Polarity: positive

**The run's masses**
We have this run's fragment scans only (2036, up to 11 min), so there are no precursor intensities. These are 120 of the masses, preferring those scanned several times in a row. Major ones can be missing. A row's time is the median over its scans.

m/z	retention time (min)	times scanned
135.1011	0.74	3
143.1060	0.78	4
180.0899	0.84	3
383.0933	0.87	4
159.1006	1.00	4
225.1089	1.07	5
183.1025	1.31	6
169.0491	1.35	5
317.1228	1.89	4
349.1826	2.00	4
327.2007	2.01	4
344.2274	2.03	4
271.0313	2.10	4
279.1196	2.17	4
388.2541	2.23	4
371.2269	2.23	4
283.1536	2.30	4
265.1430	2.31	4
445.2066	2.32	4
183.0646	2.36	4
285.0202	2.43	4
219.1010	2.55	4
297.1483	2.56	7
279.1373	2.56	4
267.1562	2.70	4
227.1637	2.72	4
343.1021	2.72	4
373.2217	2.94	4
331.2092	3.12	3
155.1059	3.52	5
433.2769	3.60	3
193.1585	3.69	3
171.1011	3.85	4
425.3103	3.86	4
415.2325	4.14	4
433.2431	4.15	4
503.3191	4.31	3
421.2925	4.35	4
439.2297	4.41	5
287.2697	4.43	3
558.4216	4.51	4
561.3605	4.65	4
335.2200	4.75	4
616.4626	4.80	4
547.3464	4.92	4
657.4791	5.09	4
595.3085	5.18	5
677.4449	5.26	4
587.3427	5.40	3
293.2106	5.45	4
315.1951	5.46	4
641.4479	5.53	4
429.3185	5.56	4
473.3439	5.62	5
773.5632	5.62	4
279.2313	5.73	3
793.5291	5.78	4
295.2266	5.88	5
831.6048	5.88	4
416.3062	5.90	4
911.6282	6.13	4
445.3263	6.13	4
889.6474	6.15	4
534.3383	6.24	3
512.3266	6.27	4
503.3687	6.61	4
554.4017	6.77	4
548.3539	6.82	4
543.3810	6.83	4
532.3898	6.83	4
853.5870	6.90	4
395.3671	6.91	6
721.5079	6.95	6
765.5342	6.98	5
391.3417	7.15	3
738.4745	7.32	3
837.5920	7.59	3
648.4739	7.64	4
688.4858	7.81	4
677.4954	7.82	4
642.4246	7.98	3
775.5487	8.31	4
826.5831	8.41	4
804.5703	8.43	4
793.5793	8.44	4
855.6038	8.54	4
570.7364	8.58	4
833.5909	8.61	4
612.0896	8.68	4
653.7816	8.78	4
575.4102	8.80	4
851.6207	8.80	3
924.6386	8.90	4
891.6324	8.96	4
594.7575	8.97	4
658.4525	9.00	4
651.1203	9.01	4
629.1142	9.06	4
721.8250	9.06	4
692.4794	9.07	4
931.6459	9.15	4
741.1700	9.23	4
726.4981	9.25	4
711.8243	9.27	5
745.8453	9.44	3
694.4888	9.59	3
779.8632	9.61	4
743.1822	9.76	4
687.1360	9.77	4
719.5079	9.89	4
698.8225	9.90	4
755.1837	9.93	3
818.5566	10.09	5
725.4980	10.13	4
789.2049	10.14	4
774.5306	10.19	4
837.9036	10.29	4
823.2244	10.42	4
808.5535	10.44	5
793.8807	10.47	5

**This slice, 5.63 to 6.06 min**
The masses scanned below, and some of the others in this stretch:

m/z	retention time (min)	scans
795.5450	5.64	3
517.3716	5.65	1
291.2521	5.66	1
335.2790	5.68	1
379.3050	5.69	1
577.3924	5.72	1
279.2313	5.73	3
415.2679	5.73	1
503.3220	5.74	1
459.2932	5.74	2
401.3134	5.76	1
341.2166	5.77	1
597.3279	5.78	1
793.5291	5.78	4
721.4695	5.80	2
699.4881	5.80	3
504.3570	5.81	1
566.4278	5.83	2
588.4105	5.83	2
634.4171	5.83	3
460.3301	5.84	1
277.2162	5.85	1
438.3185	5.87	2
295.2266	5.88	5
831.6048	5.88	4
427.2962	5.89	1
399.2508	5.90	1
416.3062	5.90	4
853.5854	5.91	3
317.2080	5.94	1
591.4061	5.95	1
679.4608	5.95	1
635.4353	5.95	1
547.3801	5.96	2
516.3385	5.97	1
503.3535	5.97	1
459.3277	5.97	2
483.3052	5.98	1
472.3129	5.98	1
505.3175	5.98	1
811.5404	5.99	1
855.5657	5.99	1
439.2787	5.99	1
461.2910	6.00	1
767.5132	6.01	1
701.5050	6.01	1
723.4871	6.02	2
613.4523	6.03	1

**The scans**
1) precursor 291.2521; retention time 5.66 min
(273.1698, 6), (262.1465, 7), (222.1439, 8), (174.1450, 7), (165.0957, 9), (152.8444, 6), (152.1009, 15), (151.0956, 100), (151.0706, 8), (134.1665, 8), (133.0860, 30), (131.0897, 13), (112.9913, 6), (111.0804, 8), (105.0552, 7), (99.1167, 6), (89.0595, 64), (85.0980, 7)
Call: Ion C16H35O4+, likely [M+H]+ of C16H34O4; structure open. This scan alone may not settle the call.
Peak assignments: 151.0956 = C6H15O4+; 111.0804 = C7H11O+; 99.1167 = C7H15+

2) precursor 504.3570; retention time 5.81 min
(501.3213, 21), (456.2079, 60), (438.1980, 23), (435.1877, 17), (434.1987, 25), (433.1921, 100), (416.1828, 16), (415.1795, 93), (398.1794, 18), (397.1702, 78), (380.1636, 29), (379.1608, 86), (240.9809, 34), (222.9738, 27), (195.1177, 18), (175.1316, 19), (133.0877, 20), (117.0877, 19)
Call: No formula scored well. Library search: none.

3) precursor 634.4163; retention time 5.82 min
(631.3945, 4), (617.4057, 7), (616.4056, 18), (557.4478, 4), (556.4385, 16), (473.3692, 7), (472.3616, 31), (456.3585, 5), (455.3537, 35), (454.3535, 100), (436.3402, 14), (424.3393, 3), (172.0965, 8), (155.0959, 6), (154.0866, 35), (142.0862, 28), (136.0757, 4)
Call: Neutral losses: C6H10O5 to 472.3616. Small ions: 172.0965 C8H14NO3+, 142.0862 C7H12NO2+. No formula scored well. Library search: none.

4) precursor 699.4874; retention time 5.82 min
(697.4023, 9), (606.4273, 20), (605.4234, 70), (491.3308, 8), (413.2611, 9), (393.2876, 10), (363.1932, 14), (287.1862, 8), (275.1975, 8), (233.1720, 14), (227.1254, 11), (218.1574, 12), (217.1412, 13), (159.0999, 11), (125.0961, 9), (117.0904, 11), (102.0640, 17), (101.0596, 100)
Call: Ion formula probably C35H71O13+. This scan alone may not settle the call.
Peak assignments: 605.4234 = C32H61O10+; 363.1932 = C24H27O3+; 159.0999 = C8H15O3+; 125.0961 = C8H13O+; 117.0904 = C6H13O2+; 101.0596 = C5H9O2+

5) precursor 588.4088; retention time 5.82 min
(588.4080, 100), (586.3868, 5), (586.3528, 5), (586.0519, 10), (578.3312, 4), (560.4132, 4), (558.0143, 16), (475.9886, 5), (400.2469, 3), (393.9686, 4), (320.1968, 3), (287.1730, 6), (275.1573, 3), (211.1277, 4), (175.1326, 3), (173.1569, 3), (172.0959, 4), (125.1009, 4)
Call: Ion formula probably C30H55N5NaO5+. Another ion of the same compound would help confirm this.

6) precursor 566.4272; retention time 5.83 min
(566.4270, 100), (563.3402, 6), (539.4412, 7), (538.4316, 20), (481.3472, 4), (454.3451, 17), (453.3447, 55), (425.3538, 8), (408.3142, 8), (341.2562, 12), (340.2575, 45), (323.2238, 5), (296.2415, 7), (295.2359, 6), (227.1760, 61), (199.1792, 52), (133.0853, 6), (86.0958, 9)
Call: Ion formula C30H56N5O5+; adduct and structure open. Class: Carboxylic acids and derivatives.
Peak assignments: 566.4270 = C30H56N5O5+ (precursor); 538.4316 = C29H56N5O4+ (loss of CO); 453.3447 = C29H45N2O2+; 408.3142 = C18H42N5O5+; 340.2575 = C18H34N3O3+; 295.2359 = C17H31N2O2+; 199.1792 = C11H23N2O+; 86.0958 = C5H12N+

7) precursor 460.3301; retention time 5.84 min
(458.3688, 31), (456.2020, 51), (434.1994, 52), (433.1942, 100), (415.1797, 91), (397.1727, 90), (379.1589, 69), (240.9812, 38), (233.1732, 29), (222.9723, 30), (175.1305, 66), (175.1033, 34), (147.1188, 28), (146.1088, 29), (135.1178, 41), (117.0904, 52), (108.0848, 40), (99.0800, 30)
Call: Small ions: 117.0904 C6H13O2+, 99.0800 C6H11O+. No formula scored well. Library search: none.

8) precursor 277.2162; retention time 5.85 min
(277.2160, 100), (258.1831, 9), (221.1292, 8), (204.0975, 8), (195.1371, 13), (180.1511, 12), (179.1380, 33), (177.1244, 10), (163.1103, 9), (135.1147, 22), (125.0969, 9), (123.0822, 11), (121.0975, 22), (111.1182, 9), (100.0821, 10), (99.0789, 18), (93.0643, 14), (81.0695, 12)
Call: Ion formula C18H29O2+; adduct and structure open. Much of the strong signal is not assigned to this ion.

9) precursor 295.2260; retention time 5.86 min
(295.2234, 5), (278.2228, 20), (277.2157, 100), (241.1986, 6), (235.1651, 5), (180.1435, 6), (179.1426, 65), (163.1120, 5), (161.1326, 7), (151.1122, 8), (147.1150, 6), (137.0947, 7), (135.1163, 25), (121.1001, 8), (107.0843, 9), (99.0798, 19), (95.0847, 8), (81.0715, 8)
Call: [M+H]+ of C18H30O3. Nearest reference: FA 18:3;O; the fit is partial. Compound class: fatty acid.
Peak assignments: 295.2234 = C18H31O3+ (precursor); 277.2157 = C18H29O2+ (loss of H2O); 179.1426 = C12H19O+; 161.1326 = C12H17+; 137.0947 = C9H13O+; 135.1163 = C10H15+; 121.1001 = C9H13+; 107.0843 = C8H11+; 99.0798 = C6H11O+; 95.0847 = C7H11+

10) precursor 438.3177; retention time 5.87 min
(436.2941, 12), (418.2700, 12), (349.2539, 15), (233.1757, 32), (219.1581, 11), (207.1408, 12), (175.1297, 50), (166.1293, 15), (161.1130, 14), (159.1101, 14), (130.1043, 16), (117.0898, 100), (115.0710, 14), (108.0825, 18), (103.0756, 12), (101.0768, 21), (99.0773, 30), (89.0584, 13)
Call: Small ions: 103.0756 C5H11O2+. No formula scored well. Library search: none.

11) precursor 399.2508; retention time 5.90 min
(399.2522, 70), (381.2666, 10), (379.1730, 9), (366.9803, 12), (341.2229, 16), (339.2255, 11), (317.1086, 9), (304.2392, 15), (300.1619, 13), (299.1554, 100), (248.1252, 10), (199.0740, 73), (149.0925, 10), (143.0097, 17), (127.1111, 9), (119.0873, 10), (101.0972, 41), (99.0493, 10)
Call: Small ions: 127.1111 C8H15O+. No formula scored well. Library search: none.

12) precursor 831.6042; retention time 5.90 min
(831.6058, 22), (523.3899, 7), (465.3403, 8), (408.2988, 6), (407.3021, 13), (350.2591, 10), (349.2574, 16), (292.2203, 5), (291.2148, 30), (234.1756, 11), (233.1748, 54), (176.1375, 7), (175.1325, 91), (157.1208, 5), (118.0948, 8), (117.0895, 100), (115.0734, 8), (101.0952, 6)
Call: Tentatively CC(O)COC(C)COC(C)COC(C)COC(C)COC(C)COC(C)COC(C)COC(C)COC(C)COC(C)COC(C)COC(C)COC(C)CO (C42H86O15, [M+H]+). This scan alone may not settle the call.
Ranked candidates for C42H86O15 [M+H]+: CC(O)COC(C)COC(C)COC(C)COC(C)COC(C)COC(C)COC(C)COC(C)COC(C)COC(C)COC(C)COC(C)COC(C)CO: 0.66; something else: 0.34
Peak assignments: 831.6058 = C42H87O15+ (precursor); 465.3403 = C24H49O8+; 350.2591 = C25H34O+•; 349.2574 = C18H37O6+; 291.2148 = C15H31O5+; 175.1325 = C9H19O3+; 157.1208 = C9H17O2+; 117.0895 = C6H13O2+; 101.0952 = C6H13O+

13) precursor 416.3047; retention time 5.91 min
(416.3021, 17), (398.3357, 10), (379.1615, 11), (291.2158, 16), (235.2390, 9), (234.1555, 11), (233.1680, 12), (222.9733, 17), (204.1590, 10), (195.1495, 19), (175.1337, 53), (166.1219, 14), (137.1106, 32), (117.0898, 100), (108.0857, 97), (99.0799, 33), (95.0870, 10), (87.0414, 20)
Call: Small ions: 166.1219 C10H16NO+, 99.0799 C6H11O+. No formula scored well. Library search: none.

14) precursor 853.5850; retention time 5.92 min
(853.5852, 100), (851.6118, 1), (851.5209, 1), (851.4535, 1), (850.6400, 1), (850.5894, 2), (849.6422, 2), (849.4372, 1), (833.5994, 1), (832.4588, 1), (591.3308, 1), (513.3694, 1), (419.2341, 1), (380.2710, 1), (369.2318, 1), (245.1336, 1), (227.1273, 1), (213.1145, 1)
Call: Comes out with scan 12, and the two masses fit one molecule, C42H86O15, as [M+H]+ there and [M+Na]+ here. The ion is then C42H86NaO15+.

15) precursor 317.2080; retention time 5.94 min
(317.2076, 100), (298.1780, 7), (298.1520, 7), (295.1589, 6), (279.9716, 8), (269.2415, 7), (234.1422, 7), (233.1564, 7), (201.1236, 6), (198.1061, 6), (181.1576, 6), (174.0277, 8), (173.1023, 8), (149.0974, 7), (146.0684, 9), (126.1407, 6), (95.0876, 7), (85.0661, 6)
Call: Elutes with scan 9, and together they fit one molecule, C18H30O3, as [M+H]+ there and [M+Na]+ here. So this ion is probably C18H30NaO3+.

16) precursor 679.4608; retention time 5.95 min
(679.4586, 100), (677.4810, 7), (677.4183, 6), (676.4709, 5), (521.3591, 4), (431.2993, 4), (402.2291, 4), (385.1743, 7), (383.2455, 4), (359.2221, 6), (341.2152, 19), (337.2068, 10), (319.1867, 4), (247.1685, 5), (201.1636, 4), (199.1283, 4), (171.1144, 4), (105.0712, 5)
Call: Ion formula probably C33H68NaO12+. Another ion of the same compound would help confirm this.

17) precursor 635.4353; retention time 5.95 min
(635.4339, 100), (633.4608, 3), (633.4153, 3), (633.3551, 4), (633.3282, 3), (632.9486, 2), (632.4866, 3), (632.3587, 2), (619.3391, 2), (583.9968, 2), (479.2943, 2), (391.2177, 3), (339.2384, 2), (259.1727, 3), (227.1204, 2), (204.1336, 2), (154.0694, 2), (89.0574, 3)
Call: Ion formula probably C31H64NaO11+. Another ion of the same compound would help confirm this.

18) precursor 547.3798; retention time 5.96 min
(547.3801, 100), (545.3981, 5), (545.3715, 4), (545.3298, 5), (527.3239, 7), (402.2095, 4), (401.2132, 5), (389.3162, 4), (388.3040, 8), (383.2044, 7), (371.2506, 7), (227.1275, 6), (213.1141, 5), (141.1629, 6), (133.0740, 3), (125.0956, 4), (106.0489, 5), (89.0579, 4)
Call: Small ions: 141.1629 C10H21+, 125.0956 C8H13O+, 106.0489 C3H8NO3+. No formula scored well. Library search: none.

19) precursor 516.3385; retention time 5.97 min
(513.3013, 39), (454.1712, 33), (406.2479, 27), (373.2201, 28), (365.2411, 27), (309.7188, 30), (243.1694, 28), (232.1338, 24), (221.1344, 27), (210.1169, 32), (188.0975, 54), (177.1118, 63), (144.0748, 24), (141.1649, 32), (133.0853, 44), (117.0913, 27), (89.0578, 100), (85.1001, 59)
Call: Small ions: 133.0853 C6H13O3+, 85.1001 C6H13+. No formula scored well. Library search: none.

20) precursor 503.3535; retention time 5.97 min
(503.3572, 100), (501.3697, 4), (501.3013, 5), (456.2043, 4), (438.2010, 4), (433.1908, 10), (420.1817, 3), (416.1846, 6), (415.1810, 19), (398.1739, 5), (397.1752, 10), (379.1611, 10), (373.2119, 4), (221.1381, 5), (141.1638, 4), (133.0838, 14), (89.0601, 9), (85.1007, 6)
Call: Small ions: 85.1007 C6H13+. No formula scored well. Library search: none.

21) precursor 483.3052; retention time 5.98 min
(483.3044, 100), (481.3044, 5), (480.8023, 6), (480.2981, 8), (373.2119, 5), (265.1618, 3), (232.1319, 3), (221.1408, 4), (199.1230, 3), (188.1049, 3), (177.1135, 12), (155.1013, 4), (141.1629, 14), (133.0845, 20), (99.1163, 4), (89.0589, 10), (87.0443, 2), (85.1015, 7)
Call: Small ions: 141.1629 C10H21+, 99.1163 C7H15+, 89.0589 C4H9O2+, 87.0443 C4H7O2+, 85.1015 C6H13+. No formula scored well. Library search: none.

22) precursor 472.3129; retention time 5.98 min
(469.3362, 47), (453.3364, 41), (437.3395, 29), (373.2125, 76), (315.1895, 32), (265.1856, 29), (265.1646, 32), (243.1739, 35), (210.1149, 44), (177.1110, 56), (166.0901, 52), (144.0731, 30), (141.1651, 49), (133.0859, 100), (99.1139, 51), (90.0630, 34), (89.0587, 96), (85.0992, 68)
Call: Small ions: 133.0859 C6H13O3+, 89.0587 C4H9O2+. No formula scored well. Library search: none.

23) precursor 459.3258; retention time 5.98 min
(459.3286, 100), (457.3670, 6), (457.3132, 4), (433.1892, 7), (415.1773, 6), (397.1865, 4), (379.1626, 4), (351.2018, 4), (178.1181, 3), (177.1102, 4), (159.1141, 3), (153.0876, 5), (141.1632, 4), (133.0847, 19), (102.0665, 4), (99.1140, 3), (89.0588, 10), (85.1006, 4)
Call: Small ions: 141.1632 C10H21+, 89.0588 C4H9O2+, 85.1006 C6H13+. No formula scored well. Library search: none.

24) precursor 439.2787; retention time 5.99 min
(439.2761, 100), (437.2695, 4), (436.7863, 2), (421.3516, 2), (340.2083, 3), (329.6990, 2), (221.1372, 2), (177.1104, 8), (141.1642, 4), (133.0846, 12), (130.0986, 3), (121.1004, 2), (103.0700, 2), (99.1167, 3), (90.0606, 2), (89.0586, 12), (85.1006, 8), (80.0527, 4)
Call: Small ions: 121.1004 C9H13+, 99.1167 C7H15+, 89.0586 C4H9O2+, 85.1006 C6H13+. No formula scored well. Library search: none.

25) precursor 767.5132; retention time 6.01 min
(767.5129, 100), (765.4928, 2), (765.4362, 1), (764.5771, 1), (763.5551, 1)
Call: Ion formula probably C37H76NaO14+. Another ion of the same compound would help confirm this.

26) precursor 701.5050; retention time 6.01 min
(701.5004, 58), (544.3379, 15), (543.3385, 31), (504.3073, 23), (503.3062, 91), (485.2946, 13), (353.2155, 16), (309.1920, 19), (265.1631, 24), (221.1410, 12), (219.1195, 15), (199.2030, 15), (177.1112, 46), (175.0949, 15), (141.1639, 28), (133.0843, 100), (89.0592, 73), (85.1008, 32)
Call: Ion formula probably C35H73O13+. Another ion of the same compound would help confirm this.
Peak assignments: 701.5004 = C35H73O13+ (precursor); 485.2946 = C22H45O11+; 353.2155 = C16H33O8+; 265.1631 = C12H25O6+; 177.1112 = C8H17O4+; 175.0949 = C8H15O4+; 141.1639 = C10H21+; 133.0843 = C6H13O3+; 89.0592 = C4H9O2+; 85.1008 = C6H13+

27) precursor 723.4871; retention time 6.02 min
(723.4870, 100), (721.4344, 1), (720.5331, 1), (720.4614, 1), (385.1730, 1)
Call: Ion formula probably C35H72NaO13+. Another ion of the same compound would help confirm this.

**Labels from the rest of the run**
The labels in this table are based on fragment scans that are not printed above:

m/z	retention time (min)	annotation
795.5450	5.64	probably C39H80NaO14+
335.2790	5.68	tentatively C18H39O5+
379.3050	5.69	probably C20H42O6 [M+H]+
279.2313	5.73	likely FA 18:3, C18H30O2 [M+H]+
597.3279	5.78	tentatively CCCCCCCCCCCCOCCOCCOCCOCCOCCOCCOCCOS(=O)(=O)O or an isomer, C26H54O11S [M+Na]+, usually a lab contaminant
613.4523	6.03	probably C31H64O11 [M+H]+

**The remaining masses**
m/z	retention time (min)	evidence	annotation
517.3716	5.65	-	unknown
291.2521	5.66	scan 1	probably C16H34O4 [M+H]+
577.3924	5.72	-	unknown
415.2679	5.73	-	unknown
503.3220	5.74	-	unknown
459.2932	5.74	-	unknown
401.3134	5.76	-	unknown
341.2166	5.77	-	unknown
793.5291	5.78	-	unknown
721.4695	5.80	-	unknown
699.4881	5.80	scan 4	tentatively C35H71O13+
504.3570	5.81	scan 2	unknown
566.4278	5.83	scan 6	C30H56N5O5+
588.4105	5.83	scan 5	tentatively C30H55N5NaO5+
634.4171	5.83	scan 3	unknown
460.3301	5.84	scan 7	unknown
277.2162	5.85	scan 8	probably C18H29O2+ (the spectrum may be mixed)
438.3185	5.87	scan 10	unknown
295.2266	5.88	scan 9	tentatively FA 18:3;O or an isomer, C18H30O3 [M+H]+
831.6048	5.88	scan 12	tentatively CC(O)COC(C)COC(C)COC(C)COC(C)COC(C)COC(C)COC(C)COC(C)COC(C)COC(C)COC(C)COC(C)COC(C)CO, C42H86O15 [M+H]+, usually a lab contaminant
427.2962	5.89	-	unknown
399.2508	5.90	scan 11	unknown
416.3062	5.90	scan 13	unknown
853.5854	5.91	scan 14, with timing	probably [M+Na]+ of the molecule that gives 831.6048 (C42H86O15), usually a lab contaminant
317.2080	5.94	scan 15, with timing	probably [M+Na]+ of the molecule that gives 295.2266 (tentatively FA 18:3;O or an isomer)
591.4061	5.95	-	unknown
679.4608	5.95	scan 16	tentatively C33H68NaO12+, in a PEG-type series, so probably a contaminant
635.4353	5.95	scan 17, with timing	probably [M+Na]+ of the molecule that gives 613.4523 (C31H64O11)
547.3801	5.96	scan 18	unknown
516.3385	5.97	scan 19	unknown
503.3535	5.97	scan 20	unknown
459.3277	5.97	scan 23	unknown
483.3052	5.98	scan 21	unknown
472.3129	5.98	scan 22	unknown
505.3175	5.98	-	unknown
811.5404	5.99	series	probably a PEG-type polymer or detergent, one of a series with steps of C2H4O
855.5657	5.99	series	probably a PEG-type polymer or detergent, one of a series with steps of C2H4O
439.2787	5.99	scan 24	unknown
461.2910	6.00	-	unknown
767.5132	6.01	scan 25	tentatively C37H76NaO14+, in a PEG-type series, so probably a contaminant
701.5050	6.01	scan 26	tentatively C35H73O13+
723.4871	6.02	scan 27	tentatively C35H72NaO13+, in a PEG-type series, so probably a contaminant

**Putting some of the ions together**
- At 5.88 min, 2 masses probably come from one molecule, tentatively FA 18:3;O or an isomer (C18H30O3): 295.2266 [M+H]+ and 317.2080 [M+Na]+.
- At 5.88 min, 2 masses probably come from one molecule, tentatively CC(O)COC(C)COC(C)COC(C)COC(C)COC(C)COC(C)COC(C)COC(C)COC(C)COC(C)COC(C)COC(C)COC(C)CO (C42H86O15), usually a lab contaminant: 831.6048 [M+H]+ and 853.5854 [M+Na]+.
- At 6.03 min, 2 masses probably come from one molecule, C31H64O11: 613.4523 [M+H]+ and 635.4353 [M+Na]+.